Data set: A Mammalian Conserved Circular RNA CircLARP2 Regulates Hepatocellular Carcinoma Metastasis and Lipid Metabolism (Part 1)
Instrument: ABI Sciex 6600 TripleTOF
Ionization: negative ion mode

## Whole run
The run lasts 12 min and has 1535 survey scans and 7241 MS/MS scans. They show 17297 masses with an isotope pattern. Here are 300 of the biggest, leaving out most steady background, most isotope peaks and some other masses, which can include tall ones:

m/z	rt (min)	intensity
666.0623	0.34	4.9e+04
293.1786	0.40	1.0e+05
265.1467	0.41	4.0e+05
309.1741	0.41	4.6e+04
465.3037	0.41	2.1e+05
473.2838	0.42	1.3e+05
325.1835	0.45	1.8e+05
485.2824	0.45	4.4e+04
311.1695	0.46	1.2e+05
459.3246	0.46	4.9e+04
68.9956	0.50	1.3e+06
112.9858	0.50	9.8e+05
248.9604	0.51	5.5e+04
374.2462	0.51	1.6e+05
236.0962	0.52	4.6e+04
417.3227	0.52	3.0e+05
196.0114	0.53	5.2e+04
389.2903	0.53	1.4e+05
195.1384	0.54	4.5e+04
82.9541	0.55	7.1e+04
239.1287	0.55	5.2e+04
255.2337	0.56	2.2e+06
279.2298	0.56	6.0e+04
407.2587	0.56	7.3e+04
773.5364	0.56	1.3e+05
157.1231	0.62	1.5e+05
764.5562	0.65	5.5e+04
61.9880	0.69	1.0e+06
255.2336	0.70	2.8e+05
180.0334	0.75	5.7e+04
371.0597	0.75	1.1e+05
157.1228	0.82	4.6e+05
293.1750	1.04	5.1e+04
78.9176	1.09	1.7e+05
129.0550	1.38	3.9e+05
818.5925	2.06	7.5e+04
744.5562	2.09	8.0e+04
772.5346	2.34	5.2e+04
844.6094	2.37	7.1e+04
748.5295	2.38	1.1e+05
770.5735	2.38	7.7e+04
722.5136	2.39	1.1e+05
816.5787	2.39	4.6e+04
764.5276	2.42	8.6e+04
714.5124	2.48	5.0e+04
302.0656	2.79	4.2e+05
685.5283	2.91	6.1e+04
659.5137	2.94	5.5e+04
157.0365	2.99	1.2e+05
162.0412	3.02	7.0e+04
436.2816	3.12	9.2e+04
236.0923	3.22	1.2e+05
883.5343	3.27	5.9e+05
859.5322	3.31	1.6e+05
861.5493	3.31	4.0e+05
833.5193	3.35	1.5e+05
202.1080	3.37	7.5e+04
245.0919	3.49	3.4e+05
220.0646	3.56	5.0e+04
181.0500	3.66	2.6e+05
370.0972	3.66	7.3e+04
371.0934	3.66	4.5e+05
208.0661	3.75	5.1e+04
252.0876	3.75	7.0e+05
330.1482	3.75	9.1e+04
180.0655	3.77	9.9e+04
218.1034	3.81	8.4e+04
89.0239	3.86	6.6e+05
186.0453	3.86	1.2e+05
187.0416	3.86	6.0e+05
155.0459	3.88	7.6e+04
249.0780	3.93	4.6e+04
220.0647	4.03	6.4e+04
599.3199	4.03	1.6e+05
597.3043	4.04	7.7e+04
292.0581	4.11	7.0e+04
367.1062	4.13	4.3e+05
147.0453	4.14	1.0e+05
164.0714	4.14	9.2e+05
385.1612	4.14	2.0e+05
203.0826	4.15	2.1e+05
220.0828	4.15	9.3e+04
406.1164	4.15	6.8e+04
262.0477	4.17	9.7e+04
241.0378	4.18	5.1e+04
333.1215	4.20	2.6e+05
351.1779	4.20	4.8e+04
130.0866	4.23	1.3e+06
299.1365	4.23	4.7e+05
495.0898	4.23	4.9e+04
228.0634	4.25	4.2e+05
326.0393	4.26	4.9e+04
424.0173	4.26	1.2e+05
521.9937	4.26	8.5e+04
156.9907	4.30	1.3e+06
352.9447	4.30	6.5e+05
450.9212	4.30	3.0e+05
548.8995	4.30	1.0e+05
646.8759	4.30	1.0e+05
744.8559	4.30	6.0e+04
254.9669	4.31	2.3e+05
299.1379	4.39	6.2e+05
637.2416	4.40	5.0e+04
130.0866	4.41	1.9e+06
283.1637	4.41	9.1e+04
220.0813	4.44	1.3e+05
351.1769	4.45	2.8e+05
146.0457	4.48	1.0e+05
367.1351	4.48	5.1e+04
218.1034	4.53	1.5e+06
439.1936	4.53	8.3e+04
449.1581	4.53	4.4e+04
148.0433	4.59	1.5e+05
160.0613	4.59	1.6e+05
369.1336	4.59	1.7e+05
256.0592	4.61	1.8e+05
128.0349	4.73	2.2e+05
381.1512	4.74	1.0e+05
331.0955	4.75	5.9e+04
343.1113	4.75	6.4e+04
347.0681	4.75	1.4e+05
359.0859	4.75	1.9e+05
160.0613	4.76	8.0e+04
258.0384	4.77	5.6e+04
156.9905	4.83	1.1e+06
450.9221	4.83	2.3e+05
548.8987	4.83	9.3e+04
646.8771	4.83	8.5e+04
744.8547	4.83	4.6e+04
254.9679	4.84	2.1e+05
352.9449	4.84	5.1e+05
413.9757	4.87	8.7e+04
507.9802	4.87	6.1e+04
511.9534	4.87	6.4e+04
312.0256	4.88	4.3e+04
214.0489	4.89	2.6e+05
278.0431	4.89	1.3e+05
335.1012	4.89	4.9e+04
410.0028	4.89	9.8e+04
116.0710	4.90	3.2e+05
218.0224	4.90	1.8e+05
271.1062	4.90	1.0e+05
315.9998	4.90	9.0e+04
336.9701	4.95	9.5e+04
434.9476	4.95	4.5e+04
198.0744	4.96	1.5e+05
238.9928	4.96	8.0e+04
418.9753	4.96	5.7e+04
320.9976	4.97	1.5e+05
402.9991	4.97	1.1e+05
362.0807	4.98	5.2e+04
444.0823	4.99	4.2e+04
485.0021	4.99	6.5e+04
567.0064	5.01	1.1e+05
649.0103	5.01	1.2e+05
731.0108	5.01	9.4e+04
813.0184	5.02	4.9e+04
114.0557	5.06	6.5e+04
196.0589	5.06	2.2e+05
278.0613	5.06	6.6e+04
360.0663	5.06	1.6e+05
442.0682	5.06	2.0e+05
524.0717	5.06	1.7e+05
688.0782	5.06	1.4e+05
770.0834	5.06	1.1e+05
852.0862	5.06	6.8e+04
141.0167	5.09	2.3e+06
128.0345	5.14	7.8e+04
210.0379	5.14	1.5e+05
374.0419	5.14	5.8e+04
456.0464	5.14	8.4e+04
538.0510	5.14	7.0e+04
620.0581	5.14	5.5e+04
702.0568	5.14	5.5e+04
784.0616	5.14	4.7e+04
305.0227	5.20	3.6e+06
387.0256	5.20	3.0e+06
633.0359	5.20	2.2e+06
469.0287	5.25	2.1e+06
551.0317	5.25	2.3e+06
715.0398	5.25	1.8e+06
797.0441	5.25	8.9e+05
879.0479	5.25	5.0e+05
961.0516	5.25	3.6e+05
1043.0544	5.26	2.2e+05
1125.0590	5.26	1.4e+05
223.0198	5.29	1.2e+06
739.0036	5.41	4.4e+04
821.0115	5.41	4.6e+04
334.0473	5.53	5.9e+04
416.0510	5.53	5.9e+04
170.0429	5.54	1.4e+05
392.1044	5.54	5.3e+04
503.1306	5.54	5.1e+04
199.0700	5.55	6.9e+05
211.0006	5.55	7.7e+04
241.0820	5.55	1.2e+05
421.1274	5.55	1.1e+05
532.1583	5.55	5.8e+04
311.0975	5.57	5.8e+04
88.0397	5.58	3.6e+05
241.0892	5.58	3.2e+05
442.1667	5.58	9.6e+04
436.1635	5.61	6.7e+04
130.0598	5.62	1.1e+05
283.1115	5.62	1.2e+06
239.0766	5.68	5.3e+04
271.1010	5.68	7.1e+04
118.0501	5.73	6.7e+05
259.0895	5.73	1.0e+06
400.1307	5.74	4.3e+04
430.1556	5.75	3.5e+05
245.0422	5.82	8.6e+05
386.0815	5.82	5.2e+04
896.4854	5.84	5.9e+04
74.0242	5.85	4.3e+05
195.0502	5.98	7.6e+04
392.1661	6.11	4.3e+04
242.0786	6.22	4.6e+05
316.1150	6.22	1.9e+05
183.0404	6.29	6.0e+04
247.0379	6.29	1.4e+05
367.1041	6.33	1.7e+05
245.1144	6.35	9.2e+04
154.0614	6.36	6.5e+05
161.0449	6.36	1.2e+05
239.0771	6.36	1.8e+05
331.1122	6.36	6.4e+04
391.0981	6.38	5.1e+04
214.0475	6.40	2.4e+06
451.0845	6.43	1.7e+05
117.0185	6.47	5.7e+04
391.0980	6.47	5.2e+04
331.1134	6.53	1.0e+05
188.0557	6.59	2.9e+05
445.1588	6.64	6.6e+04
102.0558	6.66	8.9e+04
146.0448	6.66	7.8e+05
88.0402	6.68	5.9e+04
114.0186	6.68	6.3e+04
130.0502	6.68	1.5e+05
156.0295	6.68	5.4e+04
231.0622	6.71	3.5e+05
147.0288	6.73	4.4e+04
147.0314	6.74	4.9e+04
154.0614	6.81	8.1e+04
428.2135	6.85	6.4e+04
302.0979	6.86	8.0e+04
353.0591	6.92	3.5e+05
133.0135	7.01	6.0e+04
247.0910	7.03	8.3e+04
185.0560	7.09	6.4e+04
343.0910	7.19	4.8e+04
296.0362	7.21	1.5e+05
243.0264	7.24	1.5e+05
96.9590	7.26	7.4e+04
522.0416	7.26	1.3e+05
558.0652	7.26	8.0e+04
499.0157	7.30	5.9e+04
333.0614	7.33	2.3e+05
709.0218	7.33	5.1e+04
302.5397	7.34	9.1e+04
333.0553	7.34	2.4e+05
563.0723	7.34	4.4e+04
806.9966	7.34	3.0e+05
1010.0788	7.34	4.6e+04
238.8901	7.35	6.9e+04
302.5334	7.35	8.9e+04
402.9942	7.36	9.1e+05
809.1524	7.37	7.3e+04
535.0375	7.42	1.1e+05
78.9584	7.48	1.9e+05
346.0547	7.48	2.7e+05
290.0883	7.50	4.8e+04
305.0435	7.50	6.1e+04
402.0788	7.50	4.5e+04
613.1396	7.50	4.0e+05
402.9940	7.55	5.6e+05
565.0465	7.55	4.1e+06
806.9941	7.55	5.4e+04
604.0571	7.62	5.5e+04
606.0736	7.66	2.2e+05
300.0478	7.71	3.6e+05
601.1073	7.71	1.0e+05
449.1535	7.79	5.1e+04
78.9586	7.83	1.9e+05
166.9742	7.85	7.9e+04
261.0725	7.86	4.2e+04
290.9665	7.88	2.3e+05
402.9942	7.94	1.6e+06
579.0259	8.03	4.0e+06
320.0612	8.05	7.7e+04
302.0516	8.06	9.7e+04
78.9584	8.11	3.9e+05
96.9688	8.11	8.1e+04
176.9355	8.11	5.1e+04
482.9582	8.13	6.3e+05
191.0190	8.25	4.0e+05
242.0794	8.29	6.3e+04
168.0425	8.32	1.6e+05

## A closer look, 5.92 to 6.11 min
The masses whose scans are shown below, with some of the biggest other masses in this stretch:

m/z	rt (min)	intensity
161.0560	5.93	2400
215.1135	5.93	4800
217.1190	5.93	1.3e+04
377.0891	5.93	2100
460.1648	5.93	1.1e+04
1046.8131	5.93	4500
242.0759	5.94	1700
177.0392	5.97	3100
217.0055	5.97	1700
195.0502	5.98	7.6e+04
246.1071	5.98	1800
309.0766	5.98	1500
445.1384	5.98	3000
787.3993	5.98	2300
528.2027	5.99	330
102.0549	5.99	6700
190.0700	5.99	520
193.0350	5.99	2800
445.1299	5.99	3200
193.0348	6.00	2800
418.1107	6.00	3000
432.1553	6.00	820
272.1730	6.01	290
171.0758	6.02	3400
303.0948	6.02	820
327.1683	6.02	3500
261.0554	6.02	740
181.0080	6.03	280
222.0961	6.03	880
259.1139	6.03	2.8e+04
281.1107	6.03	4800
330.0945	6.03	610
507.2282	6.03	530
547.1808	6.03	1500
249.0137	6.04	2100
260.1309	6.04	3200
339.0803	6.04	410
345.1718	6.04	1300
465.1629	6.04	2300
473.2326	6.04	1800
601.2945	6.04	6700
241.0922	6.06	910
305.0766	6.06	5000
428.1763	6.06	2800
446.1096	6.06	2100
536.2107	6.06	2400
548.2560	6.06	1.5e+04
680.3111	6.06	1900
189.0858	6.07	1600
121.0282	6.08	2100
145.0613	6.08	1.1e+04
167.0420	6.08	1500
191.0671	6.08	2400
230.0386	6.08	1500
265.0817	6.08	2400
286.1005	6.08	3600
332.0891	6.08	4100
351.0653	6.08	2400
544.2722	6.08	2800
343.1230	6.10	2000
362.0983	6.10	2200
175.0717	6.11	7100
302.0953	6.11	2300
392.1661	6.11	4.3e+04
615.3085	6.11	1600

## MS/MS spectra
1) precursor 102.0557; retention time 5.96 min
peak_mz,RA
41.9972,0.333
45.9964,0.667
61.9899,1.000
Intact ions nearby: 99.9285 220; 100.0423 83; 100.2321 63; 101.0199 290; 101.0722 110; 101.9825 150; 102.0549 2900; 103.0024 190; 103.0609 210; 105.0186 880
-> Best ion formula, uncertain: C4H8NO2-. Some main peaks are unassigned, so the spectrum may be mixed.

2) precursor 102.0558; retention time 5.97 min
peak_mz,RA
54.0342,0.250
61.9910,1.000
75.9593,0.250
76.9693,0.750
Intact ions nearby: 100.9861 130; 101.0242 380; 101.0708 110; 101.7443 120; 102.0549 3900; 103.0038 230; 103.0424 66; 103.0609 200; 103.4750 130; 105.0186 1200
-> Best ion formula, uncertain: C4H8NO2-. Some main peaks are unassigned, so the spectrum may be mixed.

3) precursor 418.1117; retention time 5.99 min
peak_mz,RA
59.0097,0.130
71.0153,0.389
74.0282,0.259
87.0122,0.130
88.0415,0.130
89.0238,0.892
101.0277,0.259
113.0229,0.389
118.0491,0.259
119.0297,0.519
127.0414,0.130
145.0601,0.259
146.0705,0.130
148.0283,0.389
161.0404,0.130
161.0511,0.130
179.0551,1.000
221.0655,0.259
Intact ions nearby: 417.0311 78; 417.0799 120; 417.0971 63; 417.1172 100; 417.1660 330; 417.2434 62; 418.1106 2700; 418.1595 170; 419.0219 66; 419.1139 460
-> [M+Cl]- of C14H25NO11; a weak lead is Gal.beta.1-4GlcNAc, CC(=O)NC1C(O)OC(CO)C(OC2OC(CO)C(O)C(O)C2O)C1O or something close to it. Estimated probability 0.55.
Peaks:
88.0415 = C3H6NO2-
89.0238 = C3H5O3-
113.0229 = C5H5O3-
179.0551 = C6H11O6-
221.0655 = C8H13O7-

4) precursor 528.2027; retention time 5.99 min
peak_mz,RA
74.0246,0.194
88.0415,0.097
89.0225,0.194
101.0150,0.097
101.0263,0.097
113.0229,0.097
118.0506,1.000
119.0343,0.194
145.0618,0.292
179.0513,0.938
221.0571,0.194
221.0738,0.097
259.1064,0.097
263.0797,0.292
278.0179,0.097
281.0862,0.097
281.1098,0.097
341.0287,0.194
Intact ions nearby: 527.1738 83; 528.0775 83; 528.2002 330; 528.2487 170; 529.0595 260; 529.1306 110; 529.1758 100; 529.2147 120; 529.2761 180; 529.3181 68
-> By mass alone: 118.0506 C4H8NO3-, 88.0415 C3H6NO2-, 74.0246 C2H4NO2-. Commonly read as 74.0246 (glycinate), though other structures fit. The spectrum may be mixed.

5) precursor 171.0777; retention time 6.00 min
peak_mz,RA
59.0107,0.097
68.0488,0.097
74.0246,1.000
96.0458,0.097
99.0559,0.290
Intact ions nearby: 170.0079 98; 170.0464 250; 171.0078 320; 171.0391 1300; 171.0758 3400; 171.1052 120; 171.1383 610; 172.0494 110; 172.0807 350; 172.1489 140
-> Likely formula C7H12N2O3 ([M-H]-, ion C7H11N2O3-). Estimated probability 0.93.
Peaks:
74.0246 = C2H4NO2- (C5H7NO lost)
96.0458 = C5H6NO- (C2H5NO2 lost)
99.0559 = C4H7N2O- (C3H4O2 lost)
Candidates for C7H12N2O3 [M-H]-, with the chance of each:
H-pro-gly-oh, O=C(O)CNC(=O)C1CCCN1 (13%)
O=C(O)CNC(=O)CCN1CC1 (in silico) (10%)
not listed (77%)

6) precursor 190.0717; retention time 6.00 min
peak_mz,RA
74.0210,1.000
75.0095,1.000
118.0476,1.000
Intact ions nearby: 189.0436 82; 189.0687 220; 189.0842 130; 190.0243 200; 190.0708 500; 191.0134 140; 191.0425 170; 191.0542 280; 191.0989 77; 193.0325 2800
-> Best ion formula, uncertain: C7H12NO5-. Some main peaks are unassigned, so the spectrum may be mixed. The spectrum may be mixed.

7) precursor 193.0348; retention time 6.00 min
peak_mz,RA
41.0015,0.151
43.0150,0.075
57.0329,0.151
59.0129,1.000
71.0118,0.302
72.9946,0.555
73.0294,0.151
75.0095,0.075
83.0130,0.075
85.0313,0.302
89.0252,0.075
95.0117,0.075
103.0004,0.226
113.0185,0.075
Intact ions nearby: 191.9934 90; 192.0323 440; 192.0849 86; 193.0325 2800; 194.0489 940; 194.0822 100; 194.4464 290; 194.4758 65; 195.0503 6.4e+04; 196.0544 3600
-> Composition C6H9O7-; not identified further. This scan alone may not settle the call.

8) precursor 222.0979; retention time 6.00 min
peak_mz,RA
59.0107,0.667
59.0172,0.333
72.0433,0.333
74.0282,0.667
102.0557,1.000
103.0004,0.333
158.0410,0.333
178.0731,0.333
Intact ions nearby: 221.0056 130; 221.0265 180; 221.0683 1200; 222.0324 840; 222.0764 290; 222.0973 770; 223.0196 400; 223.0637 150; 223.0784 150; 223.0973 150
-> Best ion formula, uncertain: C8H16NO6-. Some main peaks are unassigned, so the spectrum may be mixed. The spectrum may be mixed.

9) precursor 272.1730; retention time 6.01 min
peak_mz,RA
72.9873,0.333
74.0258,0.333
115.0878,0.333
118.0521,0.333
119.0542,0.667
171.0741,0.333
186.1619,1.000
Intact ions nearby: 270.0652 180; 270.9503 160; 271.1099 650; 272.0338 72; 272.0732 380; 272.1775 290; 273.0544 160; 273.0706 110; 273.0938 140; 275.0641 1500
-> [M-H]- of C11H23N5O3; a weak lead is Valylarginine, CC(C)C(N)C(=O)NC(CCCNC(=N)N)C(=O)O or something close to it. Estimated probability 0.57.
Peaks:
74.0258 = C2H4NO2-
115.0878 = C5H11N2O-
186.1619 = C9H20N3O- (C2H2N2O2 lost)

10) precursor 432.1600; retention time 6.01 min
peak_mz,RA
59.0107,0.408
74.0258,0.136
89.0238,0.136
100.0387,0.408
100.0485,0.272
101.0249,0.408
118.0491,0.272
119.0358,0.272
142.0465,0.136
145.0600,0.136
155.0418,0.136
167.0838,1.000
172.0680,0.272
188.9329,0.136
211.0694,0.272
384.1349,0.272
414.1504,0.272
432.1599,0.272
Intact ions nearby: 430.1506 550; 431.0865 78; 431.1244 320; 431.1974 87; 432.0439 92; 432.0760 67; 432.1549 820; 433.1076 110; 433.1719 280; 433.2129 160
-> Losses from the precursor: H2O to 414.1504. By mass alone: 101.0249 C4H5O3-, 89.0238 C3H5O3-, 74.0258 C2H4NO2-.

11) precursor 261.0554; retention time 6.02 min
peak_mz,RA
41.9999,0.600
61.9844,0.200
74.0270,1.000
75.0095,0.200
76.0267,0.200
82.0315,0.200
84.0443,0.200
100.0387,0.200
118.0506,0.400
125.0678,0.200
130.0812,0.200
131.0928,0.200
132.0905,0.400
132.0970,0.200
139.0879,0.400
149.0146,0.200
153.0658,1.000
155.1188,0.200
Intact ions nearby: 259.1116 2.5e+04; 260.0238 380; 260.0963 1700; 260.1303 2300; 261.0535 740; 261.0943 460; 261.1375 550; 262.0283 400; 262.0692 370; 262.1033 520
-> By mass alone: 118.0506 C4H8NO3-, 75.0095 C2H3O3-. The spectrum may be mixed.

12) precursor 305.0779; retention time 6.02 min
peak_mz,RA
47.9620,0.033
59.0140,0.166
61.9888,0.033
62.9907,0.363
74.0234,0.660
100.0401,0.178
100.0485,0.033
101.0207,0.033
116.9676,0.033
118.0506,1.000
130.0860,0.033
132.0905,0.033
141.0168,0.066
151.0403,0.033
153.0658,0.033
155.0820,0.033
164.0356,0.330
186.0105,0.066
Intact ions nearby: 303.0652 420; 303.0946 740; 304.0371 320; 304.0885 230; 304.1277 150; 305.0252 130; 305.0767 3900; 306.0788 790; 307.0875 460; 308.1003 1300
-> By mass alone: 118.0506 C4H8NO3-, 100.0401 C4H6NO2-, 74.0234 C2H4NO2-, 59.0140 C2H3O2-. Commonly read as 74.0234 (glycinate), though other structures fit.

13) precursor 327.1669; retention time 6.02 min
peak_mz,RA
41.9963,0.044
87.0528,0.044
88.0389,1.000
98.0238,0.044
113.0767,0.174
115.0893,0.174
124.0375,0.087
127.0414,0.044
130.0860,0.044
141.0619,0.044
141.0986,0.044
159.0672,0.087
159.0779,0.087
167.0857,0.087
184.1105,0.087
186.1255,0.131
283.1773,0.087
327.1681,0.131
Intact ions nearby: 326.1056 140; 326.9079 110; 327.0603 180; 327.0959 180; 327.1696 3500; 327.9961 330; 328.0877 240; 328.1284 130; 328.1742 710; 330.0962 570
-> Likely formula C14H24N4O5 ([M-H]-, ion C14H23N4O5-). Estimated probability 0.78.
Peaks:
98.0238 = C4H4NO2-
159.0779 = C6H11N2O3-
186.1255 = C8H16N3O2-
283.1773 = C13H23N4O3- (CO2 lost)
327.1681 = C14H23N4O5- precursor

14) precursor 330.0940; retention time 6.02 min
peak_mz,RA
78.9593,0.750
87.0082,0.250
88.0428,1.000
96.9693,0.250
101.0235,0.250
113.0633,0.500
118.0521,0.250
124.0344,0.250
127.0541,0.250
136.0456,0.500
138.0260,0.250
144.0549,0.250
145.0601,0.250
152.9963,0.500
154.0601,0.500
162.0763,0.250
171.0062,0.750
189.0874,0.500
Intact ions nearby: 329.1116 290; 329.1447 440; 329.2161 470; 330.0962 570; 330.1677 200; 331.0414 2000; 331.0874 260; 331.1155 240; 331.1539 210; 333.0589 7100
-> Losses from the precursor: C6H8O6 to 154.0601. By mass alone: 87.0082 C3H3O3-. The spectrum may be mixed.

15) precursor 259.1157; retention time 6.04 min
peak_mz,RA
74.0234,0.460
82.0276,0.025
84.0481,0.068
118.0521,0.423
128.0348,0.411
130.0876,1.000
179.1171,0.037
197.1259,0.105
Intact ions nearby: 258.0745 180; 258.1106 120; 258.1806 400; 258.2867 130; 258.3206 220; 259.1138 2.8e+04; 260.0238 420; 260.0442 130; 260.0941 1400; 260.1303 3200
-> By mass alone: 74.0234 C2H4NO2-. Commonly read as 74.0234 (glycinate), though other structures fit.

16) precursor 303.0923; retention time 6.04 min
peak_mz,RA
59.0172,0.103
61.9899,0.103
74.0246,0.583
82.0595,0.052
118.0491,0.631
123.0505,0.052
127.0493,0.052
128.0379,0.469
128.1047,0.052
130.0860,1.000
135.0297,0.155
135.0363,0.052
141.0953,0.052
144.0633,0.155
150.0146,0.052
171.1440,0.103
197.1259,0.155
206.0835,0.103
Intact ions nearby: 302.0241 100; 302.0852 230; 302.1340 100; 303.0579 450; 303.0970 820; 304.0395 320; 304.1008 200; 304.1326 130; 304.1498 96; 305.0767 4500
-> By mass alone: 74.0246 C2H4NO2-. Commonly read as 74.0246 (glycinate), though other structures fit. Tentative formulas, best first: C14H15N4O2S- 0.35.

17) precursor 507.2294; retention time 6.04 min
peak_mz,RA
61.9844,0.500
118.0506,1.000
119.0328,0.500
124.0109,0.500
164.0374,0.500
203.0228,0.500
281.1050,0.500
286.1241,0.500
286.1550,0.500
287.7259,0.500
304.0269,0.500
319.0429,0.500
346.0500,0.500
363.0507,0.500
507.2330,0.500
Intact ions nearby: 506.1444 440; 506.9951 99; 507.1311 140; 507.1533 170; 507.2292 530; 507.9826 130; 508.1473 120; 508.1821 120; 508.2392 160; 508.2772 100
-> Best ion formula, uncertain: C20H35N4O11-. Another ion of the same compound would help confirm this. Estimated probability 0.58. The spectrum may be mixed.
Peaks:
118.0506 = C4H8NO3-
286.1241 = C8H20N3O8-
319.0429 = C10H11N2O10-
507.2330 = C20H35N4O11- precursor

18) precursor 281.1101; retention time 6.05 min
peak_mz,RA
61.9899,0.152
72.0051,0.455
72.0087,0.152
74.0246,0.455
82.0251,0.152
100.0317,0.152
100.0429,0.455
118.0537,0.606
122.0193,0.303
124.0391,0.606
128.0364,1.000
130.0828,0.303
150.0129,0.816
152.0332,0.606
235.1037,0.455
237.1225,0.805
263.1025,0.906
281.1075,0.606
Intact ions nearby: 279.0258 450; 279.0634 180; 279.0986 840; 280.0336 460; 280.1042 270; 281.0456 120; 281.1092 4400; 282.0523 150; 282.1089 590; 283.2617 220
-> Losses from the precursor: CH2O2 to 235.1037. By mass alone: 74.0246 C2H4NO2-, 72.0087 C2H2NO2-. Commonly read as 74.0246 (glycinate), though other structures fit.

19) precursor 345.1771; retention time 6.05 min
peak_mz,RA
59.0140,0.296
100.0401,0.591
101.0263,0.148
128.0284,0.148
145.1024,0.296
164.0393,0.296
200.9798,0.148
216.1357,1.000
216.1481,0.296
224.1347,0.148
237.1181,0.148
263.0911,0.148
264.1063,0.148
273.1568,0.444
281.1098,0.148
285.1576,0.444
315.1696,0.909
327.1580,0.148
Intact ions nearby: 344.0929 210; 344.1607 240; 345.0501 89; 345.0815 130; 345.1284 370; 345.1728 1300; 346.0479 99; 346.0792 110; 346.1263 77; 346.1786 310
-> Best ion formula, uncertain: C14H25N4O6-. Another ion of the same compound would help confirm this. Estimated probability 0.72.
Peaks:
59.0140 = C2H3O2-
100.0401 = C4H6NO2-
145.1024 = C11H13-
216.1357 = C9H18N3O3-
237.1181 = C7H17N4O5-
273.1568 = C11H21N4O4- (C3H4O2 lost)
285.1576 = C12H21N4O4- (C2H4O2 lost)

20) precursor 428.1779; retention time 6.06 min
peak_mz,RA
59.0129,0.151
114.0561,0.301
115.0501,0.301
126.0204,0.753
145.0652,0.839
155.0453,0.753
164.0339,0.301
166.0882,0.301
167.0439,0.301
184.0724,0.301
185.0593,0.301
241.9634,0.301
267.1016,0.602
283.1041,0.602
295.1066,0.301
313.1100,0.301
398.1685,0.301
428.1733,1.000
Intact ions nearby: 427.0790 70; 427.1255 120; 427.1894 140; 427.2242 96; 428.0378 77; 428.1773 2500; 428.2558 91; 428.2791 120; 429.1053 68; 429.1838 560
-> Losses from the precursor: CH2O to 398.1685. By mass alone: 126.0204 C5H4NO3-, 115.0501 C4H7N2O2-, 114.0561 C5H8NO2-, 59.0129 C2H3O2-. Tentative formulas, best first: C17H26N5O8- 0.10.

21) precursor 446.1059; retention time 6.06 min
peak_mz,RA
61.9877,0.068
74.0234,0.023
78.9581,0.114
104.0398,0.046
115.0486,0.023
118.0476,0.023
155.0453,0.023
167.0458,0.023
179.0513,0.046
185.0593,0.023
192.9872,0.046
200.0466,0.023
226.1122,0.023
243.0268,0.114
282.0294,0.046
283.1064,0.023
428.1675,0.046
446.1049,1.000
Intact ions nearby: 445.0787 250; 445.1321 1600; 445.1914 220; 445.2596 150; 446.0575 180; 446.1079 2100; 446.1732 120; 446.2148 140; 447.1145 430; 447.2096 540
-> Losses from the precursor: C8H13NO5 to 243.0268. By mass alone: 74.0234 C2H4NO2-. Commonly read as 74.0234 (glycinate), though other structures fit.

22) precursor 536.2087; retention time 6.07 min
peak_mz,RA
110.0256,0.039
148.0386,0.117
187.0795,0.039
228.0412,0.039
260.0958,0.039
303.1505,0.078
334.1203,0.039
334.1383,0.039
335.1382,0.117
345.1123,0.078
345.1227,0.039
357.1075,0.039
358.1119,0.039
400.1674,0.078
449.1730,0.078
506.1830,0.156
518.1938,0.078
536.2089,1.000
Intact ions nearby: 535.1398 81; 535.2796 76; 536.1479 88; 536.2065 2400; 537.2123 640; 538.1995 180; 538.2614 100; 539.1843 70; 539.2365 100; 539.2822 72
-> By mass alone: 110.0256 C5H4NO2-.

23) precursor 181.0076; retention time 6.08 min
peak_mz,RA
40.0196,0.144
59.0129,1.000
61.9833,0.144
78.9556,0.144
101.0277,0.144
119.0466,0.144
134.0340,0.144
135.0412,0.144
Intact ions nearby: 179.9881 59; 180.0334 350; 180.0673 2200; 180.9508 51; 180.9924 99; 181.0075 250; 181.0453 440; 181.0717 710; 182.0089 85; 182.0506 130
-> By mass alone: 40.0196 C2H2N-. The spectrum may be mixed.

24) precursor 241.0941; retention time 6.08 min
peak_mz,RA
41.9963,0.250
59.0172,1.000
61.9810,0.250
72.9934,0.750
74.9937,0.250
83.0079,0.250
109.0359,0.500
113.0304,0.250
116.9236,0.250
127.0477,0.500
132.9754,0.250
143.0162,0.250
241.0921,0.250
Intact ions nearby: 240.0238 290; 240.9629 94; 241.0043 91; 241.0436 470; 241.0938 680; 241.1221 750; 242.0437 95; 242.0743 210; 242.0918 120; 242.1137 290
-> Best ion formula, uncertain: C8H17O8-. This scan alone may not settle the call. Some main peaks are unassigned, so the spectrum may be mixed. The spectrum may be mixed.

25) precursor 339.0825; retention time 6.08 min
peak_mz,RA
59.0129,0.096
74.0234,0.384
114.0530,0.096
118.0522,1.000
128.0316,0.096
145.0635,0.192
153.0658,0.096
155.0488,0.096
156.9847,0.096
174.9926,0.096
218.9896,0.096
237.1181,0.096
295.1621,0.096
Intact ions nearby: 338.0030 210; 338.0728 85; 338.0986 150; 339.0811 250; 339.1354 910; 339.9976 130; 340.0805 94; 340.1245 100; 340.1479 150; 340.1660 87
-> By mass alone: 74.0234 C2H4NO2-, 59.0129 C2H3O2-. Commonly read as 74.0234 (glycinate), though other structures fit. The spectrum may be mixed.

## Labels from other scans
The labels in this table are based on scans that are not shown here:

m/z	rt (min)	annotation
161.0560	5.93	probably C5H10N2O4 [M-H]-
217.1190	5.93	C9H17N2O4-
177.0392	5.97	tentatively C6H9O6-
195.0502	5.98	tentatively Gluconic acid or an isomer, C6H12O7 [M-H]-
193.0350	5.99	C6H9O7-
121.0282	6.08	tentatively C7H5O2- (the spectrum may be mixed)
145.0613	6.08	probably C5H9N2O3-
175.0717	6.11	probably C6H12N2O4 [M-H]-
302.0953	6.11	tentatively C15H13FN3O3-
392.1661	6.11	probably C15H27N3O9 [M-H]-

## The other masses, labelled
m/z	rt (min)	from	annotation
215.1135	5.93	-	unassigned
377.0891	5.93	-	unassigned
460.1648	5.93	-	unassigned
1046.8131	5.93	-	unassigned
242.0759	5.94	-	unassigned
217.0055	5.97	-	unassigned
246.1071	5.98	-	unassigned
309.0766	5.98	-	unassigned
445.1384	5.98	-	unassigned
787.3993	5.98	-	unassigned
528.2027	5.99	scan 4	unassigned
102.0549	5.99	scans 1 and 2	tentatively C4H8NO2- (the spectrum may be mixed)
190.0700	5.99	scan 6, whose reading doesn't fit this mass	unassigned
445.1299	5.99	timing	probably [M+NO3]- of the molecule that gives 418.1107 (tentatively Gal.beta.1-4GlcNAc or an isomer)
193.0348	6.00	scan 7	probably C6H9O7-
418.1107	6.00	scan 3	tentatively Gal.beta.1-4GlcNAc or an isomer, C14H25NO11 [M+Cl]-
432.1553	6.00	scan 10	unassigned
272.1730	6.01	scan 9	tentatively Valylarginine or an isomer, C11H23N5O3 [M-H]-
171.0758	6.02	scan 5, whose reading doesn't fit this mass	unassigned
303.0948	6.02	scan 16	unassigned
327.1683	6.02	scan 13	probably C14H24N4O5 [M-H]-
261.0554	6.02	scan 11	unassigned
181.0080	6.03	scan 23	unassigned
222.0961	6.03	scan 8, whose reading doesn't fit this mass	unassigned
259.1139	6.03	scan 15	unassigned
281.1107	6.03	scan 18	unassigned
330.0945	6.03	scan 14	unassigned
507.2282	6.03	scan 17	tentatively C20H35N4O11- (the spectrum may be mixed)
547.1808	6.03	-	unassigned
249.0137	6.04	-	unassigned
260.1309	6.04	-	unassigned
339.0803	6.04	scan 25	unassigned
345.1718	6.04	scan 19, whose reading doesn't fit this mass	unassigned
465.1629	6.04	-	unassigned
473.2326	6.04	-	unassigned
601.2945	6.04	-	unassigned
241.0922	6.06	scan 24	tentatively C8H17O8- (the spectrum may be mixed)
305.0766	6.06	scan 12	unassigned
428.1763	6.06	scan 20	unassigned
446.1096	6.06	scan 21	unassigned
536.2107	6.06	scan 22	unassigned
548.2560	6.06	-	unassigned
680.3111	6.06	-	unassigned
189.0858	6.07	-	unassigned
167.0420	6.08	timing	probably [M+Na-2H]- of the molecule that gives 145.0613 (C5H10N2O3)
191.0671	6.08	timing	probably [M+HCOO]- of the molecule that gives 145.0613 (C5H10N2O3)
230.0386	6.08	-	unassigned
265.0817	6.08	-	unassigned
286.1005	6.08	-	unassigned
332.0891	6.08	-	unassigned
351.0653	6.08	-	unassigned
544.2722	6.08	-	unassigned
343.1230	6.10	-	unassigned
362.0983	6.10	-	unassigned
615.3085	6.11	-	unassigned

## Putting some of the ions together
- At 6.00 min, 2 masses probably come from one molecule, tentatively Gal.beta.1-4GlcNAc or an isomer (C14H25NO11): 418.1107 [M+Cl]- and 445.1299 [M+NO3]-.
- At 6.08 min, 3 masses probably come from one molecule, C5H10N2O3: 145.0613 [M-H]-, 191.0671 [M+HCOO]- and 167.0420 [M+Na-2H]-.